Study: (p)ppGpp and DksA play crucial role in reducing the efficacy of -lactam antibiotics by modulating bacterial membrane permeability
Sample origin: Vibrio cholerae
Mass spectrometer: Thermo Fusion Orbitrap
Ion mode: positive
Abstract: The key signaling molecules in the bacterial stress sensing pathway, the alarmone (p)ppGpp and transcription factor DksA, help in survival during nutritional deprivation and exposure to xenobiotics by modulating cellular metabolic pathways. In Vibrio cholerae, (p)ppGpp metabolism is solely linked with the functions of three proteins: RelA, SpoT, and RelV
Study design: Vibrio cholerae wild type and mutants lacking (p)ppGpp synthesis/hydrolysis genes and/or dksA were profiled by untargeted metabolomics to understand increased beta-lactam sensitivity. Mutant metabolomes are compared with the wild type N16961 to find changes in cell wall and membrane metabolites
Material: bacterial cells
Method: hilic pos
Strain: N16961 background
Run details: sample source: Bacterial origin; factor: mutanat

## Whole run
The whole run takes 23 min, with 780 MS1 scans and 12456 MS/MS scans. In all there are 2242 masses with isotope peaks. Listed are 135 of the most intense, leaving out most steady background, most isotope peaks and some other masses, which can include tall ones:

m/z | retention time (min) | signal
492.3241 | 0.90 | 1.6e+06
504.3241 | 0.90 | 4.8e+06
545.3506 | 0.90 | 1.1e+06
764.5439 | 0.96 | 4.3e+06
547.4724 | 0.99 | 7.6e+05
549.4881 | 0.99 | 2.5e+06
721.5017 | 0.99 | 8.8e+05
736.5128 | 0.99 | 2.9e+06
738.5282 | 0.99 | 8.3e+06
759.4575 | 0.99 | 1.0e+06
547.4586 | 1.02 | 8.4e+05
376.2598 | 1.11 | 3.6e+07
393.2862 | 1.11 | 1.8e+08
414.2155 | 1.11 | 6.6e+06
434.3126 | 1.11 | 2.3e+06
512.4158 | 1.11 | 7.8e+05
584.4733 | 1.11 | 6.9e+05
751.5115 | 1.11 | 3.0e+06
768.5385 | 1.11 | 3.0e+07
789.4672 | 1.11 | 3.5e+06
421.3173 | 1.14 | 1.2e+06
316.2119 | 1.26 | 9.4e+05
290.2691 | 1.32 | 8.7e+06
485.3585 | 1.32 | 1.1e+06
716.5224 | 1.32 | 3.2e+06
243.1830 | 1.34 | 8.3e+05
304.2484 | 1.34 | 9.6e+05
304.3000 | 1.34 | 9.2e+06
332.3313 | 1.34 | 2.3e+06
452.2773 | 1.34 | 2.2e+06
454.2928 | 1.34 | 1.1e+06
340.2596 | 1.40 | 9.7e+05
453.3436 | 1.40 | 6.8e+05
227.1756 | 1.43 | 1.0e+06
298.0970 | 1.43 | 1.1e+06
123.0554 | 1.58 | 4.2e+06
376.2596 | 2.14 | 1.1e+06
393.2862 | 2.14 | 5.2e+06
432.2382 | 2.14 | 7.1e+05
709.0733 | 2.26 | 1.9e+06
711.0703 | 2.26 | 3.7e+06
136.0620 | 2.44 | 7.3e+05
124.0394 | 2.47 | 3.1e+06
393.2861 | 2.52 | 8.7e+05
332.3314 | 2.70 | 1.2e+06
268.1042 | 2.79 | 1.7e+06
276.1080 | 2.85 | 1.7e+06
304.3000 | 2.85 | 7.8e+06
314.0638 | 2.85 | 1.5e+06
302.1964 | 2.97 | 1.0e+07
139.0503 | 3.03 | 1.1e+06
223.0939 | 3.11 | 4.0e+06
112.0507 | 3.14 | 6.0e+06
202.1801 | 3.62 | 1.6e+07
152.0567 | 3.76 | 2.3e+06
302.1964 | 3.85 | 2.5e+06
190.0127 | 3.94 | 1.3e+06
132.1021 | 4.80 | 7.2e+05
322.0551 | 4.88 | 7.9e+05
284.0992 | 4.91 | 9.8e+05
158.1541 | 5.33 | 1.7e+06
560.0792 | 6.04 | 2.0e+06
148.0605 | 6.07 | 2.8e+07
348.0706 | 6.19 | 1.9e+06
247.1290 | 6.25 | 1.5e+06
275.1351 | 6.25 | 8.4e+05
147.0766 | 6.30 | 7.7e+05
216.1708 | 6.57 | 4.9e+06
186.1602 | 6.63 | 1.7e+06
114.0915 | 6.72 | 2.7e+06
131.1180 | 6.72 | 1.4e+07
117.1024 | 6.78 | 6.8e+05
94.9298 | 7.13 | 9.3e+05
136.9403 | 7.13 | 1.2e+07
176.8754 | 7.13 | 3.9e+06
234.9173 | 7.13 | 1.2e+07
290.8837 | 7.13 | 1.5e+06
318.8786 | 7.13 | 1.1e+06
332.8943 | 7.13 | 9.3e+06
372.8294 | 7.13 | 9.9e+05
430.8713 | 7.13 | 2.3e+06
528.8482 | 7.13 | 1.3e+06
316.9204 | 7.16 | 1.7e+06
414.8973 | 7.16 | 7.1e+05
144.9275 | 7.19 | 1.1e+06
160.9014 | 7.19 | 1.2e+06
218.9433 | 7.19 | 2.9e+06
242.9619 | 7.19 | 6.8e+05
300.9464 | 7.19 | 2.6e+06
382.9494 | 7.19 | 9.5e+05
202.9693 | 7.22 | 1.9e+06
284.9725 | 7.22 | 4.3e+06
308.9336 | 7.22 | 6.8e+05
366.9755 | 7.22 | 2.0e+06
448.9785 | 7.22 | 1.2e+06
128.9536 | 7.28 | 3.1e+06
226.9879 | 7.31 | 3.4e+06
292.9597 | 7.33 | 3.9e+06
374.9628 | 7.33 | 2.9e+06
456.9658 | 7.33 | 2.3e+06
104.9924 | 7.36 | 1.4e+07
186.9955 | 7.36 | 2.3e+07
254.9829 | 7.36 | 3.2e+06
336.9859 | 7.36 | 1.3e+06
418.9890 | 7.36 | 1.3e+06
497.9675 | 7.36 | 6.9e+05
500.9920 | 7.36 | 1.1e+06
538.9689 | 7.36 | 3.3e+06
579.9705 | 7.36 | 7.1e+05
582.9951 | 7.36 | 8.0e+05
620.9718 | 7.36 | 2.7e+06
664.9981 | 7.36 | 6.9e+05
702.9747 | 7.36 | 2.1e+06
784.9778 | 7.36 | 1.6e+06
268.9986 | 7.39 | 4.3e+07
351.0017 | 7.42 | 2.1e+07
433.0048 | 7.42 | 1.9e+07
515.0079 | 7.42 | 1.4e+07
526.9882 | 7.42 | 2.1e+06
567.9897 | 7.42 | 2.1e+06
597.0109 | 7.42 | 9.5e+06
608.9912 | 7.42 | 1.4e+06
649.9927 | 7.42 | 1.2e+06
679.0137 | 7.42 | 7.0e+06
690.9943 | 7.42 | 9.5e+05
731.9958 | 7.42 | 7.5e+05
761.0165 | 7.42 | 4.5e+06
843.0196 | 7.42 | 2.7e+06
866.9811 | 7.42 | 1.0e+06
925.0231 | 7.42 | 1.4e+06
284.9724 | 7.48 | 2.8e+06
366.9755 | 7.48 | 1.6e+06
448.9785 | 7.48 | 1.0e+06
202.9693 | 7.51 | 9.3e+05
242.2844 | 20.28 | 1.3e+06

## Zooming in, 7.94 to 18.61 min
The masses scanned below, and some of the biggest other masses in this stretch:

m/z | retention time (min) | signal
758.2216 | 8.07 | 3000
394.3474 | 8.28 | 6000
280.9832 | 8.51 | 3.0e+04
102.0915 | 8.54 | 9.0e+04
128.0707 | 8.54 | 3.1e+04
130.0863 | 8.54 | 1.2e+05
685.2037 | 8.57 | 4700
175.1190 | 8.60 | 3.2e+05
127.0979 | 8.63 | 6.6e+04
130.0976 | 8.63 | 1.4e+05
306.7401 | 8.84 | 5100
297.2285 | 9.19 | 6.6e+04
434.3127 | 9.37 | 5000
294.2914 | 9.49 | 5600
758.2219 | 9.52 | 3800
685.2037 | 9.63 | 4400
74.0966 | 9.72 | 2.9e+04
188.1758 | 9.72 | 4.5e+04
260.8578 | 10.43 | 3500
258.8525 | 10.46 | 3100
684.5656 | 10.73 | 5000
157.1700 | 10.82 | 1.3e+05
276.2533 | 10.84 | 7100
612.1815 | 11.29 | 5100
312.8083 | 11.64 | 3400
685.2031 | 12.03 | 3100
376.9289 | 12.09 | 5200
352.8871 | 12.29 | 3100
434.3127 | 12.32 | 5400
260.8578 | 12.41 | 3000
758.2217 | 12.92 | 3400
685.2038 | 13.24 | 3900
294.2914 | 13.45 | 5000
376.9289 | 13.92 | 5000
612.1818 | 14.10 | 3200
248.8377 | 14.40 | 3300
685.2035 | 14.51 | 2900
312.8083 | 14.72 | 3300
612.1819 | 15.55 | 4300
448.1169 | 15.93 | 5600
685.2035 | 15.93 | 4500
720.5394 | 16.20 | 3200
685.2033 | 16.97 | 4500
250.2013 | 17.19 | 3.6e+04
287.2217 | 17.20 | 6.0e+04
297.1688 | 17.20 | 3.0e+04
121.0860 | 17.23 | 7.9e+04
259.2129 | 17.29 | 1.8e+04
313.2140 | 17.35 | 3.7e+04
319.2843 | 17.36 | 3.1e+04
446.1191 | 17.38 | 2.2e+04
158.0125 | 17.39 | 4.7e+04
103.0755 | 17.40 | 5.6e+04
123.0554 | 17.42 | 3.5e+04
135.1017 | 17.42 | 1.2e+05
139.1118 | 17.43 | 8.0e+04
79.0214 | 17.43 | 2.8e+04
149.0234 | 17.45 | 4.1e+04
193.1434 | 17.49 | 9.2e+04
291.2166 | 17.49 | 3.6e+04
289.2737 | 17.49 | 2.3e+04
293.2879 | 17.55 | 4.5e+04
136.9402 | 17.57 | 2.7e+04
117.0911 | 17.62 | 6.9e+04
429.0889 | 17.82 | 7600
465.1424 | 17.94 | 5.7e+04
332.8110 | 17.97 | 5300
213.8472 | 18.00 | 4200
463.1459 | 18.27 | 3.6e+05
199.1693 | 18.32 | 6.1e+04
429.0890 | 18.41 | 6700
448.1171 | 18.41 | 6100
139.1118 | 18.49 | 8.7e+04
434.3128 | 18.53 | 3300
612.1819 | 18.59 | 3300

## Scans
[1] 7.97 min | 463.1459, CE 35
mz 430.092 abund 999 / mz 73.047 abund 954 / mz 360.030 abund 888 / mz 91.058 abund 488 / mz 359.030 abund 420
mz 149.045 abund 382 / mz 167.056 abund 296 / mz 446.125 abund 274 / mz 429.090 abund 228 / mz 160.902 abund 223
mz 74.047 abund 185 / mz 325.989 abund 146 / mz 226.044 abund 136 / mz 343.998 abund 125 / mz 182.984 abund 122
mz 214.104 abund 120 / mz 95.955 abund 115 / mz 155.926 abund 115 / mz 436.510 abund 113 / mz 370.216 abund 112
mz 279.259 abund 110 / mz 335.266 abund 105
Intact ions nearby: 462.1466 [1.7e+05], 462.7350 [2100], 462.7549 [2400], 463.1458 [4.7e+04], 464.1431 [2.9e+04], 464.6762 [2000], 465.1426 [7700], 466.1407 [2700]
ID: Likely siloxane background ion. (p = 0.95)

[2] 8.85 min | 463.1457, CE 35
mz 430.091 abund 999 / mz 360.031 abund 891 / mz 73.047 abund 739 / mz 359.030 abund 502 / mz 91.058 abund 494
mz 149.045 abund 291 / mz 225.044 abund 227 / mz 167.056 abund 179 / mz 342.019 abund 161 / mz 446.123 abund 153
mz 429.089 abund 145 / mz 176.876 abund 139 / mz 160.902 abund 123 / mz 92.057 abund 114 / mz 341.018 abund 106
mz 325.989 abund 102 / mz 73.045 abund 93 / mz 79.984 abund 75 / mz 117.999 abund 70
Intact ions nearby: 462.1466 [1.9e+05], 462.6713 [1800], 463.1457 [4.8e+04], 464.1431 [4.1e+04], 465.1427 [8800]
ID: Likely siloxane background ion. (p = 0.95)

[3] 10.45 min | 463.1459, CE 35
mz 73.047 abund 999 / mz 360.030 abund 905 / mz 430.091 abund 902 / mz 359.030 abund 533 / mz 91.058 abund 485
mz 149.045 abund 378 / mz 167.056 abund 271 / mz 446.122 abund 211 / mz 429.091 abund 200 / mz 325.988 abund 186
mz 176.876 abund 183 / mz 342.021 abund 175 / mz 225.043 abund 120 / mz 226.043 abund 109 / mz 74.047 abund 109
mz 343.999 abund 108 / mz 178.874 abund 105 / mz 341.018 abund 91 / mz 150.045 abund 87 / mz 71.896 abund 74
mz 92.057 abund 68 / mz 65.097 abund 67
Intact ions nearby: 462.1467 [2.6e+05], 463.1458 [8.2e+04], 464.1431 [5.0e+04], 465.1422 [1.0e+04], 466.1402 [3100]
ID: Likely siloxane background ion. (p = 0.95)

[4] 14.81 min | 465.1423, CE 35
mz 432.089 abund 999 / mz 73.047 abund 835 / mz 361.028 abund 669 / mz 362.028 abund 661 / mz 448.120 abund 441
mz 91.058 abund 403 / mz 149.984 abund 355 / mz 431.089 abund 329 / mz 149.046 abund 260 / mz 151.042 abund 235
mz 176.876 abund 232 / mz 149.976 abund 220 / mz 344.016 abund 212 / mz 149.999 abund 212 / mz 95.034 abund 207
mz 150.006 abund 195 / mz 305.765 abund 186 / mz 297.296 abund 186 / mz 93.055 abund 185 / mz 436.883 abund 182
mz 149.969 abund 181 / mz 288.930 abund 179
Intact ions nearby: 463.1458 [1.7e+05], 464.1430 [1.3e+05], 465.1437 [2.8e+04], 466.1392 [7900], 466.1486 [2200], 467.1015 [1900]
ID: Likely metal adduct ion. This scan alone may not settle the call. (p = 0.80)

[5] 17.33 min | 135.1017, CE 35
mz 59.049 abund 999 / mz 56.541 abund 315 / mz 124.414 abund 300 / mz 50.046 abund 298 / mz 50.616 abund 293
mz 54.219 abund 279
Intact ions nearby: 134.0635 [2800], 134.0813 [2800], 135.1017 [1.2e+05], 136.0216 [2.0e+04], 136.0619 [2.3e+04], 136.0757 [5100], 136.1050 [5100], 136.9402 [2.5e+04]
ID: The ion is C6H15O3+. This scan alone may not settle the call. Much of the strong signal is not assigned to this ion.

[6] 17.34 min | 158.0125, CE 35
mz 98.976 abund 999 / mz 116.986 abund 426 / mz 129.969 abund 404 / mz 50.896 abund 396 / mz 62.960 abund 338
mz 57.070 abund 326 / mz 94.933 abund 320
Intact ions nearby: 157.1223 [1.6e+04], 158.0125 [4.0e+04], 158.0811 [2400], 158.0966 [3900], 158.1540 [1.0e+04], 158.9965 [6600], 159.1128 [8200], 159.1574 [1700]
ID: Likely inorganic or metal-containing ion. (p = 0.65)

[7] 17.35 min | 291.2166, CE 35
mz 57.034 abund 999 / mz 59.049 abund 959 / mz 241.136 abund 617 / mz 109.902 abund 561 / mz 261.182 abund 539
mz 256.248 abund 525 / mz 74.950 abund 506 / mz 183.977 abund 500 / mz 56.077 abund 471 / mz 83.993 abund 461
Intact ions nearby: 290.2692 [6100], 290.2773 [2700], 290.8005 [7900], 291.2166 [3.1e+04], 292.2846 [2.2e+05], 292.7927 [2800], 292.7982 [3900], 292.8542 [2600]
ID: Ion formula probably C15H31O5+. Much of the strong signal is not assigned to this ion.

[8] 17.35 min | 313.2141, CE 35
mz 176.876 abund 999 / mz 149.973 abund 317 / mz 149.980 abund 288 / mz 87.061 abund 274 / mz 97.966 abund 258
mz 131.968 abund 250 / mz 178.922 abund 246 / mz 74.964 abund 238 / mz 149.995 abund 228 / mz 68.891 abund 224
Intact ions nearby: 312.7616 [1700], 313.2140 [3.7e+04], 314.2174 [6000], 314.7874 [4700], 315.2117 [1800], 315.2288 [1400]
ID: The ion is C16H34KO3+. This ion alone may not settle the call. Much of the strong signal is not assigned to this ion.

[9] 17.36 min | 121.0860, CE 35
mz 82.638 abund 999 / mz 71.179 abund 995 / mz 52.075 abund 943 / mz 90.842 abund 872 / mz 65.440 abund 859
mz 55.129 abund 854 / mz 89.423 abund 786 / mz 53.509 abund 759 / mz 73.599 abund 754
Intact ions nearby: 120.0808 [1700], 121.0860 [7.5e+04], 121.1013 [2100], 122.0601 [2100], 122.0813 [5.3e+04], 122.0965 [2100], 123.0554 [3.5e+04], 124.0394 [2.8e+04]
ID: The ion is C5H13O3+. This scan alone may not settle the call. Much of the strong signal is not assigned to this ion.

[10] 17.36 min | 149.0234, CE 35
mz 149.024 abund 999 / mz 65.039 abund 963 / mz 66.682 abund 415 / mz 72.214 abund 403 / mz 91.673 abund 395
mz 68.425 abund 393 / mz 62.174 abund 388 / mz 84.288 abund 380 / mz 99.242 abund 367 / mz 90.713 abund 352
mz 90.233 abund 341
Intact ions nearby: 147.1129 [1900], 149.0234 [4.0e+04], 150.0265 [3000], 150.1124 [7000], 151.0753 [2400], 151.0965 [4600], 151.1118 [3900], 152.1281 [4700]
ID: The ion is C8H5O3+. This scan alone may not settle the call. Much of the strong signal is not assigned to this ion.

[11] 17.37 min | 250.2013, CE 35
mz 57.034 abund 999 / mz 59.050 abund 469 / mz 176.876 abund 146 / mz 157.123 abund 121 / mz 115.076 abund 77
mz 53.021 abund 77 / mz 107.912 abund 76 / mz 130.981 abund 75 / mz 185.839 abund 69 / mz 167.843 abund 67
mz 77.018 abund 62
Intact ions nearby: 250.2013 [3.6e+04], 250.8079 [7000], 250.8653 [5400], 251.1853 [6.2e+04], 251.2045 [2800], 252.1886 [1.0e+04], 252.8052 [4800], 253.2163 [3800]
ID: Ion formula probably C12H28NO4+. (p = 0.67).
Peak formulas, by exact mass:
- 157.123 C9H17O2+
- 115.076 C6H11O2+
- 59.050 C3H7O+
- 57.034 C3H5O+
Structure candidates for C12H24O4 [M+NH4]+, most likely first:
- C=CCOCC(C)OCC(C)OCC(C)O: 0.31
- 2-[2-(2-prop-2-enoxypropoxy)propoxy]propan-1-ol, C=CCOC(C)COC(C)COC(C)CO: 0.05
- not listed: 0.64

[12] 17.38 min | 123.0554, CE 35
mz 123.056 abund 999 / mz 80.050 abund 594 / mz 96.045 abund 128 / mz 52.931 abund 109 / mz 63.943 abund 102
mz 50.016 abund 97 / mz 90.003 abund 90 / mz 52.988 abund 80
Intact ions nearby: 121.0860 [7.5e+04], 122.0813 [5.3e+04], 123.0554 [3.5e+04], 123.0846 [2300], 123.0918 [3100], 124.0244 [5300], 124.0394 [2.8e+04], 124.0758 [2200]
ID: Tentatively Nicotinamide, NC(=O)c1cccnc1 (C6H6N2O, [M+H]+). (p = 0.61).
Peak formulas, by exact mass:
- 123.056 C6H7N2O+ precursor
- 96.045 C5H6NO+
- 80.050 C5H6N+
- 50.016 C4H2+•
Structure candidates for C6H6N2O [M+H]+, most likely first:
- Nicotinamide, NC(=O)c1cccnc1: 0.61
- Isonicotinamide, NC(=O)c1ccncc1: 0.26
- 4H-pyrrolo[1,2-e][1,2,5]oxadiazine, C1=NOc2cccn2C1: 0.04
- not listed: 0.09

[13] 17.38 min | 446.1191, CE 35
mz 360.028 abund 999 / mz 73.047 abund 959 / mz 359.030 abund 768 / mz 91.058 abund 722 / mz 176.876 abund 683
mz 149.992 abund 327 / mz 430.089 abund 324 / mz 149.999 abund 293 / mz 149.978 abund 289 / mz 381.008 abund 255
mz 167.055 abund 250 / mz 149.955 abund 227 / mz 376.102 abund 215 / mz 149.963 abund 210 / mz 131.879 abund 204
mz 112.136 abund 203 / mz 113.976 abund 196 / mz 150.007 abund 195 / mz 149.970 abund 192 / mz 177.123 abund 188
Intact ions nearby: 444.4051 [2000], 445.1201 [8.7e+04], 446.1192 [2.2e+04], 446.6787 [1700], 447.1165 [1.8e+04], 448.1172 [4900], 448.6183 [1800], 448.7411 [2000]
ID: Likely siloxane background ion. This scan alone may not settle the call. (p = 0.93)

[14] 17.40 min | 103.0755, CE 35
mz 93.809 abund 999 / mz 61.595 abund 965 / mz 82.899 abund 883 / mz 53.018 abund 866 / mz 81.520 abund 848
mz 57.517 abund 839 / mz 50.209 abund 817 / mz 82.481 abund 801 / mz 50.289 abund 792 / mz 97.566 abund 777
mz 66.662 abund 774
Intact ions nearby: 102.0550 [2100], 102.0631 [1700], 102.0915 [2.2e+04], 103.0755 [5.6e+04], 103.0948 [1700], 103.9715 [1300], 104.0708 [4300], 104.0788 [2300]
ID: Ion formula probably C5H11O2+. This scan alone may not settle the call. Much of the strong signal is not assigned to this ion.

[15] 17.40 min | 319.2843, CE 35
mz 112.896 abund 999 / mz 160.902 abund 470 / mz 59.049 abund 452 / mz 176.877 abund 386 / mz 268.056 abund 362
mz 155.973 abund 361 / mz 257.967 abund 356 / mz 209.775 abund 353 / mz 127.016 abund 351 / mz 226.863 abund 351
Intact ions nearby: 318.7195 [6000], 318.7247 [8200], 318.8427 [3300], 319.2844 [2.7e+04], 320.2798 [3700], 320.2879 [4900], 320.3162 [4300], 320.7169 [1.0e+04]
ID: Ion formula probably C18H39O4+. This ion alone may not settle the call. Much of the strong signal is not assigned to this ion.

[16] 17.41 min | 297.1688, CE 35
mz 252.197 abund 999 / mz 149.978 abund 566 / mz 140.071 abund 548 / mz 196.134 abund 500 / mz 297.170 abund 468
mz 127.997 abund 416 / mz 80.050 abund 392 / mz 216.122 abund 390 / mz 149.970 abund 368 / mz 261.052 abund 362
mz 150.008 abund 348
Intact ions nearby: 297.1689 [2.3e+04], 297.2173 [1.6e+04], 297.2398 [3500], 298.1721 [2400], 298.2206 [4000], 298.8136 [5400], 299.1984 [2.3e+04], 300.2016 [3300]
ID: The ion is C12H26KN4O2+. This ion alone may not settle the call.

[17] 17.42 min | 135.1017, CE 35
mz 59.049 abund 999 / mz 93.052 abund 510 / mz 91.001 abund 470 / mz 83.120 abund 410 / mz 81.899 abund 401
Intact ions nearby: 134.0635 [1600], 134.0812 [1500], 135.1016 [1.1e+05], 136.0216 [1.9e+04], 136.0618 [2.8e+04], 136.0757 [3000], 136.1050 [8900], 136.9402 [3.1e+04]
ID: Likely formula C6H14O3 ([M+H]+, ion C6H15O3+). Much of the strong signal is not assigned to this ion.

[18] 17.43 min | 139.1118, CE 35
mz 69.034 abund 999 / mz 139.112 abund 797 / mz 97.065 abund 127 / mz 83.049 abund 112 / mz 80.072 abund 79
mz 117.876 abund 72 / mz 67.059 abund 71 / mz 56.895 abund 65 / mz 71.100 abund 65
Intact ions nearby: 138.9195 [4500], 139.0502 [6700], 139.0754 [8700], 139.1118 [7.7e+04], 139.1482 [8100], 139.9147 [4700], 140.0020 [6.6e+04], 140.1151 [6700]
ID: [M+H]+ of C9H14O; a weak lead is Isophorone, CC1=CC(=O)CC(C)(C)C1 or something close to it. (p = 0.52).
Peak formulas, by exact mass:
- 139.112 C9H15O+ precursor
- 97.065 C6H9O+
- 83.049 C5H7O+
- 69.034 C4H5O+
Structure candidates for C9H14O [M+H]+, most likely first:
- Isophorone, CC1=CC(=O)CC(C)(C)C1: 0.31
- 2-pentylfuran, CCCCCc1ccco1: 0.14
- nona-1,3-dien-1-one, CCCCCC=CC=C=O: 0.03
- not listed: 0.52

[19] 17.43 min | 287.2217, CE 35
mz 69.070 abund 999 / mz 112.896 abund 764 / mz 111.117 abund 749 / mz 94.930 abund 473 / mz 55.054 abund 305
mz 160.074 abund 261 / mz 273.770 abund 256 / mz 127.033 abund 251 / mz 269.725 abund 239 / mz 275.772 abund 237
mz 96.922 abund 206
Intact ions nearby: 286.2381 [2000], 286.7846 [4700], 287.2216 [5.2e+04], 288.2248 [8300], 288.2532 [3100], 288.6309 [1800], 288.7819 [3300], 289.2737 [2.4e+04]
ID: Likely 2,2,4-Trimethyl-1,3-pentadienol diisobutyrate, CC(C)C(=O)OCC(C)(C)C(OC(=O)C(C)C)C(C)C (C16H30O4, [M+H]+). Much of the strong signal is not assigned to this ion.

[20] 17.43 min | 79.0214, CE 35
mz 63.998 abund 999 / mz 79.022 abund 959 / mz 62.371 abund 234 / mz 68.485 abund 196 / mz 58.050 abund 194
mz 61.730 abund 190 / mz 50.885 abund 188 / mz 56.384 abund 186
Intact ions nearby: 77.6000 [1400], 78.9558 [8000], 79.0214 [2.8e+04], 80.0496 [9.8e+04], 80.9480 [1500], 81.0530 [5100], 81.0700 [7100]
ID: Ion formula probably C2H7OS+.

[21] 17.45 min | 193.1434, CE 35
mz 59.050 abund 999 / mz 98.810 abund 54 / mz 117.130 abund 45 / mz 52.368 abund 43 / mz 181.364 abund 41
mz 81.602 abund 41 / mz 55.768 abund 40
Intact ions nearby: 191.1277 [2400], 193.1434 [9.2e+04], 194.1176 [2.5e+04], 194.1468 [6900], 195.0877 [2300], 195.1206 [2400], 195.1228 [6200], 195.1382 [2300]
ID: Likely formula C9H20O4 ([M+H]+, ion C9H21O4+). (p = 0.73).
Peak formulas, by exact mass:
- 59.050 C3H7O+

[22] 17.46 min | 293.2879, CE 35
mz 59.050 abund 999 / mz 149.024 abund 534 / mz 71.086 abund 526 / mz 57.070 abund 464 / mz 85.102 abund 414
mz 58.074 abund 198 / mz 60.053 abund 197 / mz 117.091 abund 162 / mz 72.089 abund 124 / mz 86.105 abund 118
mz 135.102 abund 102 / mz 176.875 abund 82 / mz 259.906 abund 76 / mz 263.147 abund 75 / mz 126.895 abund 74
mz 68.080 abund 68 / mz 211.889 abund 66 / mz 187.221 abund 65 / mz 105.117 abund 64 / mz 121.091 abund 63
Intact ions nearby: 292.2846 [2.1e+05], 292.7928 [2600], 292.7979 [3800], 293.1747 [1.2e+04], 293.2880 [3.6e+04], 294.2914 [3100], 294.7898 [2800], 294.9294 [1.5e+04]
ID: Likely formula C16H34O3 ([M+NH4]+, ion C16H38NO3+). The selected precursor is its M+1 isotope peak. (p = 0.89)

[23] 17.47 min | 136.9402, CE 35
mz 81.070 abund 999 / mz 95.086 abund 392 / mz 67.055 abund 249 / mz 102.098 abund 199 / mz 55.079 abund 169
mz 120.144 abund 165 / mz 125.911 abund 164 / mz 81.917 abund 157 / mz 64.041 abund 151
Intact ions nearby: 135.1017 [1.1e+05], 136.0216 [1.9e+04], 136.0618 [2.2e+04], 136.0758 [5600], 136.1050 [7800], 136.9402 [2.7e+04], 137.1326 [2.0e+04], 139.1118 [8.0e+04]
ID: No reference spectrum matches. Formula: undetermined.

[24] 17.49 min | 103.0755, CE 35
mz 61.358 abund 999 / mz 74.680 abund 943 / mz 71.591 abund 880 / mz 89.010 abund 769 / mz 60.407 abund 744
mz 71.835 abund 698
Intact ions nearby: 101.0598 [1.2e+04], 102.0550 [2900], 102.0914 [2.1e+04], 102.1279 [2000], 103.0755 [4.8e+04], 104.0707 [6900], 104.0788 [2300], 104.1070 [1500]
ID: The ion is C5H11O2+. This scan alone may not settle the call. Much of the strong signal is not assigned to this ion.

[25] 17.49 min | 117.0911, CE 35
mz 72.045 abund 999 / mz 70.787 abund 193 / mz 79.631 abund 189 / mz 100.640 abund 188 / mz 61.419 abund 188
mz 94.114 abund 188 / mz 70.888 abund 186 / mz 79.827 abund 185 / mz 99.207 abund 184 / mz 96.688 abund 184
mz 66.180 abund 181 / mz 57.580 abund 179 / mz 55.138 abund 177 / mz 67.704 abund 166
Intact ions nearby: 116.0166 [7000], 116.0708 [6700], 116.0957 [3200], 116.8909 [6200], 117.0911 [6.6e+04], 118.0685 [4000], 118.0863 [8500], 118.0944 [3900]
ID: Likely formula C6H12O2 ([M+H]+, ion C6H13O2+). Much of the strong signal is not assigned to this ion.

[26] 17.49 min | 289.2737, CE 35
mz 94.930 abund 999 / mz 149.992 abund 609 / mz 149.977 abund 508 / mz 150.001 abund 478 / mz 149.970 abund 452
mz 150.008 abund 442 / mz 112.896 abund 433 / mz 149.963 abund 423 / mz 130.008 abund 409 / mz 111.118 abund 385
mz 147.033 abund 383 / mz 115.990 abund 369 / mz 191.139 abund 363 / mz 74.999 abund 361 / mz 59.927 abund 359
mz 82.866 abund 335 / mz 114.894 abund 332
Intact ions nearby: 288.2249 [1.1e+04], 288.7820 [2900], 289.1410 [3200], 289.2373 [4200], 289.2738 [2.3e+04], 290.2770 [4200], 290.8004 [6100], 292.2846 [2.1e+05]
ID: Ion formula probably C17H37O3+. This scan alone may not settle the call. Much of the strong signal is not assigned to this ion.

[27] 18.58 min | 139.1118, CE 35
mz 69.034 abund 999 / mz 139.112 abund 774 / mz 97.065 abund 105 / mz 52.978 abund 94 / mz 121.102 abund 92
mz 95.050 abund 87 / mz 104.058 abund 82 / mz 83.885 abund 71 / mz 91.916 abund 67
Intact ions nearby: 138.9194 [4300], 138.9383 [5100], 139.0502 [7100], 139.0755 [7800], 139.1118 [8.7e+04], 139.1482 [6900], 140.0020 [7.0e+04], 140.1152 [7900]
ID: The ion is C9H15O+. (p = 1.00). Likely class: Organooxygen compounds.
Peak formulas, by exact mass:
- 139.112 C9H15O+ precursor
- 121.102 C9H13+
- 97.065 C6H9O+
- 95.050 C6H7O+
- 69.034 C4H5O+

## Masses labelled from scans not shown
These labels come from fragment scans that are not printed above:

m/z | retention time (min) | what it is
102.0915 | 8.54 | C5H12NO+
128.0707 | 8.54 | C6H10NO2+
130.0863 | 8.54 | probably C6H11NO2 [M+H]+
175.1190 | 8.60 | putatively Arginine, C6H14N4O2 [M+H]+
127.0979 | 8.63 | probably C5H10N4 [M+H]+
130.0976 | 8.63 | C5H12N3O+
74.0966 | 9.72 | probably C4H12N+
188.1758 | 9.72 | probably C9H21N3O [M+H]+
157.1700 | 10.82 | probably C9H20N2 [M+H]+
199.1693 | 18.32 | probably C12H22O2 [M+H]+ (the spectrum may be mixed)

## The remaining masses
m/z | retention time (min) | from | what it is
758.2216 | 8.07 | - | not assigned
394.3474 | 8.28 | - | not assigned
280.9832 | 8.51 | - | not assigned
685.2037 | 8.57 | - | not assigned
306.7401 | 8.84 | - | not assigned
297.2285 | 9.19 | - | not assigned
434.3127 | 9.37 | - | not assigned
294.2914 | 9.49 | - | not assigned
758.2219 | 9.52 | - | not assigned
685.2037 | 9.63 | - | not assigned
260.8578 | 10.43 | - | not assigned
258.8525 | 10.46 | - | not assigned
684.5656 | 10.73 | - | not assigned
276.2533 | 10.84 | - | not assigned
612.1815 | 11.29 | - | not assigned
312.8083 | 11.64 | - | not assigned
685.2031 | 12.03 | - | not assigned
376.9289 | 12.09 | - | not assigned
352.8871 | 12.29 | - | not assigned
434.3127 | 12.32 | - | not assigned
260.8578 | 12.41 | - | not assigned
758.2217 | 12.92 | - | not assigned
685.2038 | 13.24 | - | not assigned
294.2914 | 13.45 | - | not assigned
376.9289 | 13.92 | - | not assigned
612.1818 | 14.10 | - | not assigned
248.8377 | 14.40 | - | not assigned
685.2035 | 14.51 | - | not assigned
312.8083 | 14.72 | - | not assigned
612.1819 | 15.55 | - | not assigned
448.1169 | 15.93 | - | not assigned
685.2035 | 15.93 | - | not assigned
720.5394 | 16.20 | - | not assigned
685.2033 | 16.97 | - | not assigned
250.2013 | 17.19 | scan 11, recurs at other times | tentatively C12H28NO4+ (perhaps background, or a peak's tail)
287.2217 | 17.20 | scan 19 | likely 2,2,4-Trimethyl-1,3-pentadienol diisobutyrate, C16H30O4 [M+H]+ (the spectrum may be mixed), usually a lab contaminant
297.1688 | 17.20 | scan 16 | probably C12H26KN4O2+
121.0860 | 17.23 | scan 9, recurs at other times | probably C5H13O3+ (the spectrum may be mixed) (perhaps background, or a peak's tail)
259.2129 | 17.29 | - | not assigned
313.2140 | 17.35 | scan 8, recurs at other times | probably C16H34KO3+ (the spectrum may be mixed) (perhaps background, or a peak's tail)
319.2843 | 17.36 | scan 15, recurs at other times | tentatively C18H39O4+ (the spectrum may be mixed) (perhaps background, or a peak's tail)
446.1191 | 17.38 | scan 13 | probably a siloxane background ion
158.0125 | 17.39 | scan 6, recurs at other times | probably an inorganic or metal-containing ion (perhaps background, or a peak's tail)
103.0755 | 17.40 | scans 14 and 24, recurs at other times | tentatively C5H11O2+ (the spectrum may be mixed) (perhaps background, or a peak's tail)
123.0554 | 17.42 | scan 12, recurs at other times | tentatively Nicotinamide, C6H6N2O [M+H]+ (perhaps background, or a peak's tail)
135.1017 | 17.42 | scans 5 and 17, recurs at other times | probably C6H14O3 [M+H]+ (the spectrum may be mixed) (perhaps background, or a peak's tail)
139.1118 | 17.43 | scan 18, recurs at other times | tentatively Isophorone or an isomer, C9H14O [M+H]+ (perhaps background, or a peak's tail)
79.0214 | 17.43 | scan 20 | tentatively C2H7OS+
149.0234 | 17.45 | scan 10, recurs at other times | probably C8H5O3+ (the spectrum may be mixed) (perhaps background, or a peak's tail)
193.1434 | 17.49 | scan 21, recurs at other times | probably C9H20O4 [M+H]+ (perhaps background, or a peak's tail)
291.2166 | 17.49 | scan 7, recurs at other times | tentatively C15H31O5+ (the spectrum may be mixed) (perhaps background, or a peak's tail)
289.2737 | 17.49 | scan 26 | tentatively C17H37O3+ (the spectrum may be mixed)
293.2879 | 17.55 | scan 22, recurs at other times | perhaps an isotope peak of C16H38NO3+ (perhaps background, or a peak's tail)
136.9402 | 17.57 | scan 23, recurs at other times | not assigned (perhaps background, or a peak's tail)
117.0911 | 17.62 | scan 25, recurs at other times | probably C6H12O2 [M+H]+ (the spectrum may be mixed) (perhaps background, or a peak's tail)
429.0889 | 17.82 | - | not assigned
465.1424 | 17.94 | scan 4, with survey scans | probably an isotope peak of 462.1469
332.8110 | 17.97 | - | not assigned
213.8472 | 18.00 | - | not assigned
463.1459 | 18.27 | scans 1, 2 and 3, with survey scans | probably an isotope peak of 462.1469
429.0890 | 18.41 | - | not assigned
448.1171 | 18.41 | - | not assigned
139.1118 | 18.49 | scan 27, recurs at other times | C9H15O+ (perhaps background, or a peak's tail)
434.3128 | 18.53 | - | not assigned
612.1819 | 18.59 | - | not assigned